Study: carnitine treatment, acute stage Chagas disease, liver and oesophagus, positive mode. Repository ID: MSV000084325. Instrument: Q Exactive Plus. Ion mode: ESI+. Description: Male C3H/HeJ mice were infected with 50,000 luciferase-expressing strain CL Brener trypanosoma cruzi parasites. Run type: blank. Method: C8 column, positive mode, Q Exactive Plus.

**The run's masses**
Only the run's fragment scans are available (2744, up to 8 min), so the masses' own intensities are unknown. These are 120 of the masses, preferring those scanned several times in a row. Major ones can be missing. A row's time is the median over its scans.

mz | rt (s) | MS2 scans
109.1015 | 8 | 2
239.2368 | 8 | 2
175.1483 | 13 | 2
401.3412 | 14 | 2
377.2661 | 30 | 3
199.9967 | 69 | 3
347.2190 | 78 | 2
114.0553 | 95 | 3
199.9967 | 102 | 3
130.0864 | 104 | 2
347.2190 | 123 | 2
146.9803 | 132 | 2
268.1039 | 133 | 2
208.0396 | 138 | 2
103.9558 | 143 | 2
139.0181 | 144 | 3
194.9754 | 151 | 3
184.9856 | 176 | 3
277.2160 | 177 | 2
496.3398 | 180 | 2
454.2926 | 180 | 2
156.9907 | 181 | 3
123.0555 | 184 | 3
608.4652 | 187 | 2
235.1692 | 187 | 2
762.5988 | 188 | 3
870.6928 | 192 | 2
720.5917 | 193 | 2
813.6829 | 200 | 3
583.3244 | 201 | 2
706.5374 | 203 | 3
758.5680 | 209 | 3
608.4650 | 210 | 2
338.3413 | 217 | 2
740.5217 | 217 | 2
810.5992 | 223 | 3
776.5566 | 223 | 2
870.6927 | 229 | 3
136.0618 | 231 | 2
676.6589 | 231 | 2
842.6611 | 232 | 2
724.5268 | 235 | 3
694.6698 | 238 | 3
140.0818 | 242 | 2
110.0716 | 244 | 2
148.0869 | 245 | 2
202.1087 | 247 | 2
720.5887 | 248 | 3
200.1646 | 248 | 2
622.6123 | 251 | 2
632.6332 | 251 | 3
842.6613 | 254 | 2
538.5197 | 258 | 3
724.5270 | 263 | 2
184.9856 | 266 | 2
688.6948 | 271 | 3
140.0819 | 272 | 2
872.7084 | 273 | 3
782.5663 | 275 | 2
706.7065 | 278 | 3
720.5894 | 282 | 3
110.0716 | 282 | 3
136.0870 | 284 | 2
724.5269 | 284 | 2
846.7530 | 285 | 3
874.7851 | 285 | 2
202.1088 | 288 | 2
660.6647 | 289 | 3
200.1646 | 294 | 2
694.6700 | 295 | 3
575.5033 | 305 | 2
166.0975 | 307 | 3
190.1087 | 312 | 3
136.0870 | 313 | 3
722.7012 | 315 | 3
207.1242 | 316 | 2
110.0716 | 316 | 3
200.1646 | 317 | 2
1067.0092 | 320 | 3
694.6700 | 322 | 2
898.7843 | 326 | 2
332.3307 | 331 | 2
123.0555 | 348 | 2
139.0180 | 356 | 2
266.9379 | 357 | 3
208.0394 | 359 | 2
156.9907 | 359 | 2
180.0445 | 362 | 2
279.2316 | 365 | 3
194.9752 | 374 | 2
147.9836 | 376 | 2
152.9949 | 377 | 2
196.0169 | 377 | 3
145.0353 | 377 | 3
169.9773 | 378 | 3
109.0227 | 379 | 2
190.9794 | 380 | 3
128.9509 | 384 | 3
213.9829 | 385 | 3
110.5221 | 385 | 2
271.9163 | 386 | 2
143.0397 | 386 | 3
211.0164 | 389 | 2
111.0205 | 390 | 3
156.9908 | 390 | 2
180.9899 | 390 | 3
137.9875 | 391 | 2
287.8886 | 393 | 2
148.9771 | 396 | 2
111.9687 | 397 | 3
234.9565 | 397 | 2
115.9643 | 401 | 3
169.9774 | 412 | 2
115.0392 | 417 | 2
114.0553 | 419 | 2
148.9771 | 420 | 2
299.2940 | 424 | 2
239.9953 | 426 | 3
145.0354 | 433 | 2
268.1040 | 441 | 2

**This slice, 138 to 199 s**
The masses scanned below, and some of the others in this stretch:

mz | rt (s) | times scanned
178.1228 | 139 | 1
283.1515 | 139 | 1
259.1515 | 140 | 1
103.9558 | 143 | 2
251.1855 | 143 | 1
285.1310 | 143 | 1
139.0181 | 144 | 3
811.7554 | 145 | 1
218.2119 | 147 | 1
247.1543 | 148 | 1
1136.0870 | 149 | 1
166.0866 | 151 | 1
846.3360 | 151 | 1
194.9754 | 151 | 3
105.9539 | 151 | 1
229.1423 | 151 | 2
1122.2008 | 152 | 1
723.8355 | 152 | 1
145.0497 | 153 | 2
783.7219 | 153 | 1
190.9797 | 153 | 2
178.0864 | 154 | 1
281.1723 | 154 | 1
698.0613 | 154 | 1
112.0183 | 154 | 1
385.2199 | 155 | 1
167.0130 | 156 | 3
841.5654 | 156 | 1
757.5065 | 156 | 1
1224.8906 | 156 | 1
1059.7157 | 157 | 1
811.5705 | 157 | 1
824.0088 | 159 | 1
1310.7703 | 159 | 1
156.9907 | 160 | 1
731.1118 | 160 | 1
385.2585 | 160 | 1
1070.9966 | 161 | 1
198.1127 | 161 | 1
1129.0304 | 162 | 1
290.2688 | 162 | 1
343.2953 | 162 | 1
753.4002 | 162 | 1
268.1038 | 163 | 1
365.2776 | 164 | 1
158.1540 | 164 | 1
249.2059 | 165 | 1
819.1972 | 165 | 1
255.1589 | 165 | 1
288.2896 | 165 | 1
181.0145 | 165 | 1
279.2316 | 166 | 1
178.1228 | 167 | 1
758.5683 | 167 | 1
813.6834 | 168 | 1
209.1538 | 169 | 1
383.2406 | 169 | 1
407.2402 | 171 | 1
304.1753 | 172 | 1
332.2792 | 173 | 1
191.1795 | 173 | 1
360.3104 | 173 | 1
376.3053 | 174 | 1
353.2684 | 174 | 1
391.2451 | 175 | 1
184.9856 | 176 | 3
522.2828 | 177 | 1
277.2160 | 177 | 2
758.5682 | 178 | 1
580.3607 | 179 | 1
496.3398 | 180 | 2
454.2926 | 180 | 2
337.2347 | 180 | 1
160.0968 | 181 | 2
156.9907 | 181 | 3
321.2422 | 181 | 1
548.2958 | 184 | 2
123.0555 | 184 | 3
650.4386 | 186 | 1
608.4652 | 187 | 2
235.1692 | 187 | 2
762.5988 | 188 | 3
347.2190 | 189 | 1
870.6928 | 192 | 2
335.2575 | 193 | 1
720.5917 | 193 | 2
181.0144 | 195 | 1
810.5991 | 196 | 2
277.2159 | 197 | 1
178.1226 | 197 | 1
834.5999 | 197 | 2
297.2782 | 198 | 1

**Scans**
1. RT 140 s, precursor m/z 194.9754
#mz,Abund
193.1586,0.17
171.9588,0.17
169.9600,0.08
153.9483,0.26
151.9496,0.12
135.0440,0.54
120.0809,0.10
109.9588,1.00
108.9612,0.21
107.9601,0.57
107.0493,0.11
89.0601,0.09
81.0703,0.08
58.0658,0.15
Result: Reads as inorganic or metal-containing ion. (p = 0.80)

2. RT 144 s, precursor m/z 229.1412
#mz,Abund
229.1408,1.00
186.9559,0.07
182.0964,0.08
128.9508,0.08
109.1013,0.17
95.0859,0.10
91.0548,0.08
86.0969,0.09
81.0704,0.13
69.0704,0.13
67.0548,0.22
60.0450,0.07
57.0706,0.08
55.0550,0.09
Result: Low-mass fragments fit 86.0969 C5H12N+.

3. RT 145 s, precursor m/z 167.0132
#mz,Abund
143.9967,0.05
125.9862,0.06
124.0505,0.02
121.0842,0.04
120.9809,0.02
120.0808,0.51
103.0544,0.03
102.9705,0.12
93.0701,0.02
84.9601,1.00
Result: Probably not a sample metabolite as such: calcium adduct ion, CaC5H7N2O2+. (p = 0.86)

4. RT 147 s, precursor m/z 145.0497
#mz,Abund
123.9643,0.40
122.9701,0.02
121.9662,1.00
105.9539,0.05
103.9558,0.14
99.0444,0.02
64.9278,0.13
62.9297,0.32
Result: The ion is C6H9O4+. Some main peaks are unassigned, so the spectrum may be mixed.

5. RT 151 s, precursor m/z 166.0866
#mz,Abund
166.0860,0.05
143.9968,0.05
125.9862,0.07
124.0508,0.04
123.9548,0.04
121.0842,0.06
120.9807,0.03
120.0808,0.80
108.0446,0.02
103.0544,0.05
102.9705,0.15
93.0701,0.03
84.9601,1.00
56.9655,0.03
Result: Ion C9H12NO2+, likely [M+H]+ of C9H11NO2; structure open. Some main peaks are unassigned, so the spectrum may be mixed.

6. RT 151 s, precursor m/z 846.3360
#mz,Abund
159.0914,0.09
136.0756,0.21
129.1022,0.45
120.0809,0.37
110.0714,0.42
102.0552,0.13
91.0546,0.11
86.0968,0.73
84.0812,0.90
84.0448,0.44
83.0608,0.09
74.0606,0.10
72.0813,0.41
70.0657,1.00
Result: Low-mass fragments fit 129.1022 C6H13N2O+, 86.0968 C5H12N+, 84.0812 C5H10N+, 84.0448 C4H6NO+, 70.0657 C4H8N+.

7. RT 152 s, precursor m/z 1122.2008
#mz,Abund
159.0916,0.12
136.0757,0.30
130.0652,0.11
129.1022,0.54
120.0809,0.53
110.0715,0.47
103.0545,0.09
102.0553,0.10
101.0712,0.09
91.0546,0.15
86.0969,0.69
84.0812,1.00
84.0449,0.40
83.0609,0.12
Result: Low-mass fragments fit 129.1022 C6H13N2O+, 120.0809 C8H10N+, 110.0715 C5H8N3+, 86.0969 C5H12N+, 84.0812 C5H10N+.

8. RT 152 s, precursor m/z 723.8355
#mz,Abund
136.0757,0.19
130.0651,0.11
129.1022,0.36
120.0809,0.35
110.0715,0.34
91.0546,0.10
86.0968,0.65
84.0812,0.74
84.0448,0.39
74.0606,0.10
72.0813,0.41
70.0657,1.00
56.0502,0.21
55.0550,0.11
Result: Low-mass fragments fit 86.0968 C5H12N+, 84.0812 C5H10N+, 84.0448 C4H6NO+, 72.0813 C4H10N+, 70.0657 C4H8N+.

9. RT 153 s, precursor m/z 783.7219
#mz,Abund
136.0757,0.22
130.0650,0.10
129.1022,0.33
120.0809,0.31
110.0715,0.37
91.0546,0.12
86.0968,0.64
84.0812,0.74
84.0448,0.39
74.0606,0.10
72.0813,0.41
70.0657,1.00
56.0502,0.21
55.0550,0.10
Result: Low-mass fragments fit 86.0968 C5H12N+, 84.0812 C5H10N+, 84.0448 C4H6NO+, 72.0813 C4H10N+, 70.0657 C4H8N+.

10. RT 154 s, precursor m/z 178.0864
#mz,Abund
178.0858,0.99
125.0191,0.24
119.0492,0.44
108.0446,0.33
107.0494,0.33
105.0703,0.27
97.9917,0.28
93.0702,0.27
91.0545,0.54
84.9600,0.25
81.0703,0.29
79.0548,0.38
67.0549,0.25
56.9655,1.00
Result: Low-mass fragments fit 108.0446 C6H6NO+, 107.0494 C7H7O+, 91.0545 C7H7+, 81.0703 C6H9+, 79.0548 C6H7+.

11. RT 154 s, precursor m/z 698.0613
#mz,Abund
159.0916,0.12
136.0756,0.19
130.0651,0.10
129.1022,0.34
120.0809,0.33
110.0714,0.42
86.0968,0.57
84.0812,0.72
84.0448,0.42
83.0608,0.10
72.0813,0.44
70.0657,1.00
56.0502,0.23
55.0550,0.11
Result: Low-mass fragments fit 110.0714 C5H8N3+, 86.0968 C5H12N+, 84.0812 C5H10N+, 72.0813 C4H10N+, 70.0657 C4H8N+.

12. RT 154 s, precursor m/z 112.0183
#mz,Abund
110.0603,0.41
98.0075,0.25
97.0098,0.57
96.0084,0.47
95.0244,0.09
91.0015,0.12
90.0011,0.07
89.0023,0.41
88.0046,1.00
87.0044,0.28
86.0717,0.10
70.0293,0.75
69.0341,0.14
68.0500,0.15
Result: Unassigned.

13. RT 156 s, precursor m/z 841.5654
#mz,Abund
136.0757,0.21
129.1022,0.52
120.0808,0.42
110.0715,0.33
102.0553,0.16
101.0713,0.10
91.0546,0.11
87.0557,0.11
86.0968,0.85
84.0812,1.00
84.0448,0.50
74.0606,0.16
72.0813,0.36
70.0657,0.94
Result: Low-mass fragments fit 129.1022 C6H13N2O+, 86.0968 C5H12N+, 84.0812 C5H10N+, 84.0448 C4H6NO+, 70.0657 C4H8N+.

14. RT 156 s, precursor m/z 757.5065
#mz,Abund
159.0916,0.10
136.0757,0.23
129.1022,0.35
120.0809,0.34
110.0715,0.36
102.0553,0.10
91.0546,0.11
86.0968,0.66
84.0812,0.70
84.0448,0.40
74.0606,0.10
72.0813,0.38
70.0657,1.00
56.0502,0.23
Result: Candidate ion formulas, none certain: C37H69N6O10+ 0.12. Low-mass fragments fit 86.0968 C5H12N+, 84.0812 C5H10N+, 84.0448 C4H6NO+, 72.0813 C4H10N+, 70.0657 C4H8N+.

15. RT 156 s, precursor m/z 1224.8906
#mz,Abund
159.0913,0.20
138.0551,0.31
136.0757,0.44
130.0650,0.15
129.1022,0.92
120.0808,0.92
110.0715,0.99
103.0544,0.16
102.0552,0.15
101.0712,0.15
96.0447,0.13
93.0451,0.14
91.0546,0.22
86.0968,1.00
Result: Low-mass fragments fit 136.0757 C8H10NO+, 129.1022 C6H13N2O+, 120.0808 C8H10N+, 110.0715 C5H8N3+, 86.0968 C5H12N+.

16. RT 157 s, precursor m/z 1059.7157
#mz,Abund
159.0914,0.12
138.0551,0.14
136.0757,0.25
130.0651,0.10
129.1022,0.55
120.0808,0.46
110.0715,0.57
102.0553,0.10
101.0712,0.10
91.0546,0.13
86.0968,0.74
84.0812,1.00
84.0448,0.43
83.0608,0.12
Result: Low-mass fragments fit 129.1022 C6H13N2O+, 120.0808 C8H10N+, 110.0715 C5H8N3+, 86.0968 C5H12N+, 84.0812 C5H10N+.

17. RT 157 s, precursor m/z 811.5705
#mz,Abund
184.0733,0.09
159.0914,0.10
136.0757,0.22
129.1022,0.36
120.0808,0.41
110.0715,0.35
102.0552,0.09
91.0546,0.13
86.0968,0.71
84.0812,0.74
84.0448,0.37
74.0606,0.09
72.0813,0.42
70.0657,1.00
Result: Low-mass fragments fit 120.0808 C8H10N+, 86.0968 C5H12N+, 84.0812 C5H10N+, 72.0813 C4H10N+, 70.0657 C4H8N+.

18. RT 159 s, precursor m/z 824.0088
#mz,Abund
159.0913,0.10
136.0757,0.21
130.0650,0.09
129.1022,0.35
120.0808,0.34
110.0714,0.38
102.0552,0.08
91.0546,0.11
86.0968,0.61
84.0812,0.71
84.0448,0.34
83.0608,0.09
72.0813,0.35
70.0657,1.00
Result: Low-mass fragments fit 110.0714 C5H8N3+, 86.0968 C5H12N+, 84.0812 C5H10N+, 72.0813 C4H10N+, 70.0657 C4H8N+.

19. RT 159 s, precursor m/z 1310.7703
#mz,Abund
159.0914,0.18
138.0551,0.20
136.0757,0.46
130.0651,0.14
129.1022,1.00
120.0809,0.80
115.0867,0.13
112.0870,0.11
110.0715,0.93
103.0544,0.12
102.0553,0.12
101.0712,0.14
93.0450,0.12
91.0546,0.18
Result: Low-mass fragments fit 138.0551 C7H8NO2+, 136.0757 C8H10NO+, 129.1022 C6H13N2O+, 120.0809 C8H10N+, 110.0715 C5H8N3+.

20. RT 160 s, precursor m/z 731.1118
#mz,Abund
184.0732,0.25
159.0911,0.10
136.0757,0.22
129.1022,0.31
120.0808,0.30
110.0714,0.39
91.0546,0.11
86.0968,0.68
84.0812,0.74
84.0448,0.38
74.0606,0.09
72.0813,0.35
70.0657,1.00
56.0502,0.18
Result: Low-mass fragments fit 110.0714 C5H8N3+, 86.0968 C5H12N+, 84.0812 C5H10N+, 84.0448 C4H6NO+, 70.0657 C4H8N+.

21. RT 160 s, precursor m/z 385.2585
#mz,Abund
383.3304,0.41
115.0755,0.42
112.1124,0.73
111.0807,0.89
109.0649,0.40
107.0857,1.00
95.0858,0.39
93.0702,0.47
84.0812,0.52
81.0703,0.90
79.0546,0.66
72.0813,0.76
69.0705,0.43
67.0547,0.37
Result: Low-mass fragments fit 112.1124 C7H14N+, 111.0807 C7H11O+, 107.0857 C8H11+, 81.0703 C6H9+, 72.0813 C4H10N+.

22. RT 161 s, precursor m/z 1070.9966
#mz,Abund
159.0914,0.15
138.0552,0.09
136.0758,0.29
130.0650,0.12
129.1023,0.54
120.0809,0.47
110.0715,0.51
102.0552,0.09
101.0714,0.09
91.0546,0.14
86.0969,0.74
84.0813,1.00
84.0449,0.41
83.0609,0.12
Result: Low-mass fragments fit 129.1023 C6H13N2O+, 120.0809 C8H10N+, 110.0715 C5H8N3+, 86.0969 C5H12N+, 84.0813 C5H10N+.

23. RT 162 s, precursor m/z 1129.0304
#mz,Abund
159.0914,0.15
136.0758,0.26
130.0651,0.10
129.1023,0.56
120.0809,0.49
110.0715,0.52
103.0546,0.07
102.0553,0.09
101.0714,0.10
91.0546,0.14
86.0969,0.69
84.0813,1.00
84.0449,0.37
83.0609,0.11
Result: Low-mass fragments fit 129.1023 C6H13N2O+, 120.0809 C8H10N+, 110.0715 C5H8N3+, 86.0969 C5H12N+, 84.0813 C5H10N+.

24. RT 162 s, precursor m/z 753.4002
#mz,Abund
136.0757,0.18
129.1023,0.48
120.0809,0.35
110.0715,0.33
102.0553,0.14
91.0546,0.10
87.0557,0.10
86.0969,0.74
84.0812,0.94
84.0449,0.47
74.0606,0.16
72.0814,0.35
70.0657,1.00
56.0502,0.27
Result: Low-mass fragments fit 129.1023 C6H13N2O+, 86.0969 C5H12N+, 84.0812 C5H10N+, 84.0449 C4H6NO+, 70.0657 C4H8N+.

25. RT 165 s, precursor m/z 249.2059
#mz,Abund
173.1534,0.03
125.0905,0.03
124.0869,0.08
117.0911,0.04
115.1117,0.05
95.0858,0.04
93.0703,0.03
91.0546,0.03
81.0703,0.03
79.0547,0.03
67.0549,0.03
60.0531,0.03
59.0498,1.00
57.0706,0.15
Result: Ion C13H29O4+, likely [M+H]+ of C13H28O4; structure open. (p = 0.97). Class: Organooxygen compounds.
Candidates for C13H28O4 [M+H]+, with the chance of each: 0.11 Tri(propylene glycol) butyl ether, CCCCOCC(C)OCC(C)OCC(C)O | 0.04 2-[2-(2-butoxypropoxy)propoxy]propan-1-ol, CCCCOC(C)COC(C)COC(C)CO | 0.03 3-[3-(3-butoxypropoxy)propoxy]propan-1-ol, CCCCOCCCOCCCOCCCO | 0.82 other

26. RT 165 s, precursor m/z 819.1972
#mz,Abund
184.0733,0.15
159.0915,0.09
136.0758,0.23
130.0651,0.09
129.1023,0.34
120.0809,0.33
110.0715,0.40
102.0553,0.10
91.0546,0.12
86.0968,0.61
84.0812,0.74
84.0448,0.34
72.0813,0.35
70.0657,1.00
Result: Low-mass fragments fit 110.0715 C5H8N3+, 86.0968 C5H12N+, 84.0812 C5H10N+, 72.0813 C4H10N+, 70.0657 C4H8N+.

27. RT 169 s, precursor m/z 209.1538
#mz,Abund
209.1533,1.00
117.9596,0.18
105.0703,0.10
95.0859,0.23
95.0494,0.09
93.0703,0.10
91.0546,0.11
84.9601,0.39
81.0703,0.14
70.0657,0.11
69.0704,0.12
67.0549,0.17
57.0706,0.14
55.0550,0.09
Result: Low-mass fragments fit 95.0859 C7H11+, 91.0546 C7H7+, 81.0703 C6H9+, 69.0704 C5H9+, 67.0549 C5H7+.

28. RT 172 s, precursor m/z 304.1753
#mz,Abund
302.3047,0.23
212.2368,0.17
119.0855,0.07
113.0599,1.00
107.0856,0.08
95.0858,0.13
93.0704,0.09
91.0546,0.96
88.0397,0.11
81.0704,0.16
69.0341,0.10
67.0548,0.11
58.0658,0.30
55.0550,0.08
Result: The ion is C14H26NO6+. (p = 0.99)

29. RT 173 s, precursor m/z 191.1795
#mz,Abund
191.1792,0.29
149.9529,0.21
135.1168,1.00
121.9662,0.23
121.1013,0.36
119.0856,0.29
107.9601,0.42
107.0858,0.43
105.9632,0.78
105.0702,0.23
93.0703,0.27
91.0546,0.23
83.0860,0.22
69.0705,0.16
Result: The ion is C14H23+. Possibly formed in the source. (p = 1.00)

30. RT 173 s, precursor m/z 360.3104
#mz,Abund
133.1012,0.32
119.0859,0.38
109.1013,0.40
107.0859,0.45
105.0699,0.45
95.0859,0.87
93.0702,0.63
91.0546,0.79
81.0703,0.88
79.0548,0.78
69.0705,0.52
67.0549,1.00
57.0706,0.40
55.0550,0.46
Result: Ion formula probably C20H42NO4+. (p = 0.70)

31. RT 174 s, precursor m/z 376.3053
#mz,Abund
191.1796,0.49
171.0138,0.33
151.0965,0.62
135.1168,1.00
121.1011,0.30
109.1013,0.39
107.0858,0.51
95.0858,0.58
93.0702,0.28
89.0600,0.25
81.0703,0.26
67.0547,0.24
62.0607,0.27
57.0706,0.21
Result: The ion is C20H42NO5+. (p = 0.93)

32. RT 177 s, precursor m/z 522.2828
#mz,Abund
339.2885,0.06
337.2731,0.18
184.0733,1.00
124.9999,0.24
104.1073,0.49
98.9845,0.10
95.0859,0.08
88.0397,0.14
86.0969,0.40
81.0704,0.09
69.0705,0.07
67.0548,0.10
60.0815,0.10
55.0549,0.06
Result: Ion formula probably C24H45NO9P+. The call may need more than this one scan. (p = 0.52)

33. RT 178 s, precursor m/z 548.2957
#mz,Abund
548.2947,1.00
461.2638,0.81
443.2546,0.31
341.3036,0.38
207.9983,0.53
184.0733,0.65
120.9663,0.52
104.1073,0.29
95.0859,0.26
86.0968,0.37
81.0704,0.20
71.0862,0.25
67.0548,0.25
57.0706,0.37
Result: Probably LPS 18:0, C24H48NO9P, as [M+Na]+. (p = 0.88)

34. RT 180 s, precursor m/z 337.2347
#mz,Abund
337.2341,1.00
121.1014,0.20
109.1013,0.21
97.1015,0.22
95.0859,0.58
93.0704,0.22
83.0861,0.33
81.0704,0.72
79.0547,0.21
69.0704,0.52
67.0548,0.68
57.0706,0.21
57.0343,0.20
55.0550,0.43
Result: Ion formula probably C18H34NaO4+. (p = 0.53)

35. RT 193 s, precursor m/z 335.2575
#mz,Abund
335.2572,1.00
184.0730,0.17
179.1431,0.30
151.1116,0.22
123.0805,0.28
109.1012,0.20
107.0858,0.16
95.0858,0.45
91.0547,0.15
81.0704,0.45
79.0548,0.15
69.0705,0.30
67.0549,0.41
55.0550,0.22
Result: Level 3: related to FA 18:4, with +C3H6O (+58.0419 Da). Likely C21H34O3, observed as [M+H]+. The formula is firmer than the structure.

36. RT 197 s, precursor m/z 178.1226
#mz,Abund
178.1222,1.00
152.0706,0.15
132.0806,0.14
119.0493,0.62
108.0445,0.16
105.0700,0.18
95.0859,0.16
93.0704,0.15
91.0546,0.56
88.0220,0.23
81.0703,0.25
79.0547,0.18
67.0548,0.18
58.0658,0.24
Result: The ion is C11H16NO+. (p = 0.92)

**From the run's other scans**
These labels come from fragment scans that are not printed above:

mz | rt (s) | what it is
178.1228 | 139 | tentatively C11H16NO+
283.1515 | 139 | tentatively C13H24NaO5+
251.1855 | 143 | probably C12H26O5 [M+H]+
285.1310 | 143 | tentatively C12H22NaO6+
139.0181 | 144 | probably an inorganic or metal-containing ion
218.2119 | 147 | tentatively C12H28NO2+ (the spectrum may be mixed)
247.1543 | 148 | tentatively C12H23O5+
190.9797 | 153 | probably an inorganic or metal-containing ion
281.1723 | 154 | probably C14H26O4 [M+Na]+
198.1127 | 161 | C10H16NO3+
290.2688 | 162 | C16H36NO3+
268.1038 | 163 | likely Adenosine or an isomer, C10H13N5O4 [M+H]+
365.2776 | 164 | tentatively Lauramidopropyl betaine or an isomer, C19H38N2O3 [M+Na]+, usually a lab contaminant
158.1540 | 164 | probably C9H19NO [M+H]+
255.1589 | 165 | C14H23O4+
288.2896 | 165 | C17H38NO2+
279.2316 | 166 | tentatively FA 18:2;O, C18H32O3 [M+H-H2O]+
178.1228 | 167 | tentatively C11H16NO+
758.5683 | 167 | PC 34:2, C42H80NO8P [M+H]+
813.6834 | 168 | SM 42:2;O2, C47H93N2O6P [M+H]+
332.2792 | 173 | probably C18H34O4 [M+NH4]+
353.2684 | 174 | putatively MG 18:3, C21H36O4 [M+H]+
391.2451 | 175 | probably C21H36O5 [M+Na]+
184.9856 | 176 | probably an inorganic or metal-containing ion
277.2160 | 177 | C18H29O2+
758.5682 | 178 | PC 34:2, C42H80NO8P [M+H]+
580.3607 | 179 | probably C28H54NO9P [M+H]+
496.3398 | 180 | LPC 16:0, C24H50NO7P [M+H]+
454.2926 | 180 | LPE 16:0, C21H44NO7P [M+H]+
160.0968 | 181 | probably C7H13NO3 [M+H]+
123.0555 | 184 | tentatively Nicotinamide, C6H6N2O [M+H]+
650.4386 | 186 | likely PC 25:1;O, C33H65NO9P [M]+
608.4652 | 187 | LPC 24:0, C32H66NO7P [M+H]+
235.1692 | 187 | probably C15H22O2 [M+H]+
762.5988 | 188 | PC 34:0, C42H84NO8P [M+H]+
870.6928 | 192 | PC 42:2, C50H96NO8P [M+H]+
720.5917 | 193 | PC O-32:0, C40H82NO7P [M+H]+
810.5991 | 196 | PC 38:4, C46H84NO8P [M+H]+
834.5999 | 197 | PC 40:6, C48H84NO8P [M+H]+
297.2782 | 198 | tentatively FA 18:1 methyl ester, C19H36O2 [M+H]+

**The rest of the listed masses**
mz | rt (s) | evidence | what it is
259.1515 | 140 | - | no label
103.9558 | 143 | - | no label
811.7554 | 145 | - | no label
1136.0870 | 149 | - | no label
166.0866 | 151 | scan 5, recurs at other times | probably C9H11NO2 [M+H]+ (the spectrum may be mixed) (perhaps background, or a peak's tail)
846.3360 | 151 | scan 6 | no label
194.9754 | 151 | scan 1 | probably an inorganic or metal-containing ion
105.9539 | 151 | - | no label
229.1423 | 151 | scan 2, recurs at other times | no label (perhaps background, or a peak's tail)
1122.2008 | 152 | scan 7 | no label
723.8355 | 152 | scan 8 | no label
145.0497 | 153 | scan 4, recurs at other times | probably C6H9O4+ (the spectrum may be mixed) (perhaps background, or a peak's tail)
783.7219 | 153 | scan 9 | no label
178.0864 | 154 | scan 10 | no label
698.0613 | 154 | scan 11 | no label
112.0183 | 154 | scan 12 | no label
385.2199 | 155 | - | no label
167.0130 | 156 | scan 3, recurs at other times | probably a calcium adduct ion (perhaps background, or a peak's tail)
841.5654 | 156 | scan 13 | no label
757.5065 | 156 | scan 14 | no label
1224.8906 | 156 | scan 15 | no label
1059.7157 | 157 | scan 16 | no label
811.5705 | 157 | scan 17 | no label
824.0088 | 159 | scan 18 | no label
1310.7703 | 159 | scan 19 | no label
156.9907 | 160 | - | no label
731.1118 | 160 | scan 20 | no label
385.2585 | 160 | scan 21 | no label
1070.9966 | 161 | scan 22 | no label
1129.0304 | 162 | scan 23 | no label
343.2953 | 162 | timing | probably [M+H]+ of the molecule that gives 365.2776 (tentatively Lauramidopropyl betaine or an isomer), usually a lab contaminant
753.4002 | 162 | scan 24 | no label
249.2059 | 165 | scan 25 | probably C13H28O4 [M+H]+
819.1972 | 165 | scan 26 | no label
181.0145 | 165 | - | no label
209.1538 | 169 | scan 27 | no label
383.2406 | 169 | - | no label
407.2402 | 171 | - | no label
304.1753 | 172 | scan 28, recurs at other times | C14H26NO6+ (perhaps background, or a peak's tail)
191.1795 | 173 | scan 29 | C14H23+
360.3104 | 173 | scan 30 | tentatively C20H42NO4+
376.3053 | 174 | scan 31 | C20H42NO5+
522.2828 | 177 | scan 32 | tentatively C24H45NO9P+
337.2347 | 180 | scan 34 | tentatively C18H34NaO4+
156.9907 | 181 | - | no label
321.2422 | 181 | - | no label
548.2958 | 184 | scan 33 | likely LPS 18:0, C24H48NO9P [M+Na]+
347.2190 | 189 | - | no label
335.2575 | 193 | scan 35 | probably C21H34O3 [M+H]+
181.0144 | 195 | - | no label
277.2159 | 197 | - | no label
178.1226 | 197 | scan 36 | C11H16NO+

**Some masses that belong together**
- At 164 s, 2 masses probably come from one molecule, tentatively Lauramidopropyl betaine or an isomer (C19H38N2O3), usually a lab contaminant: 365.2776 [M+Na]+ and 343.2953 [M+H]+.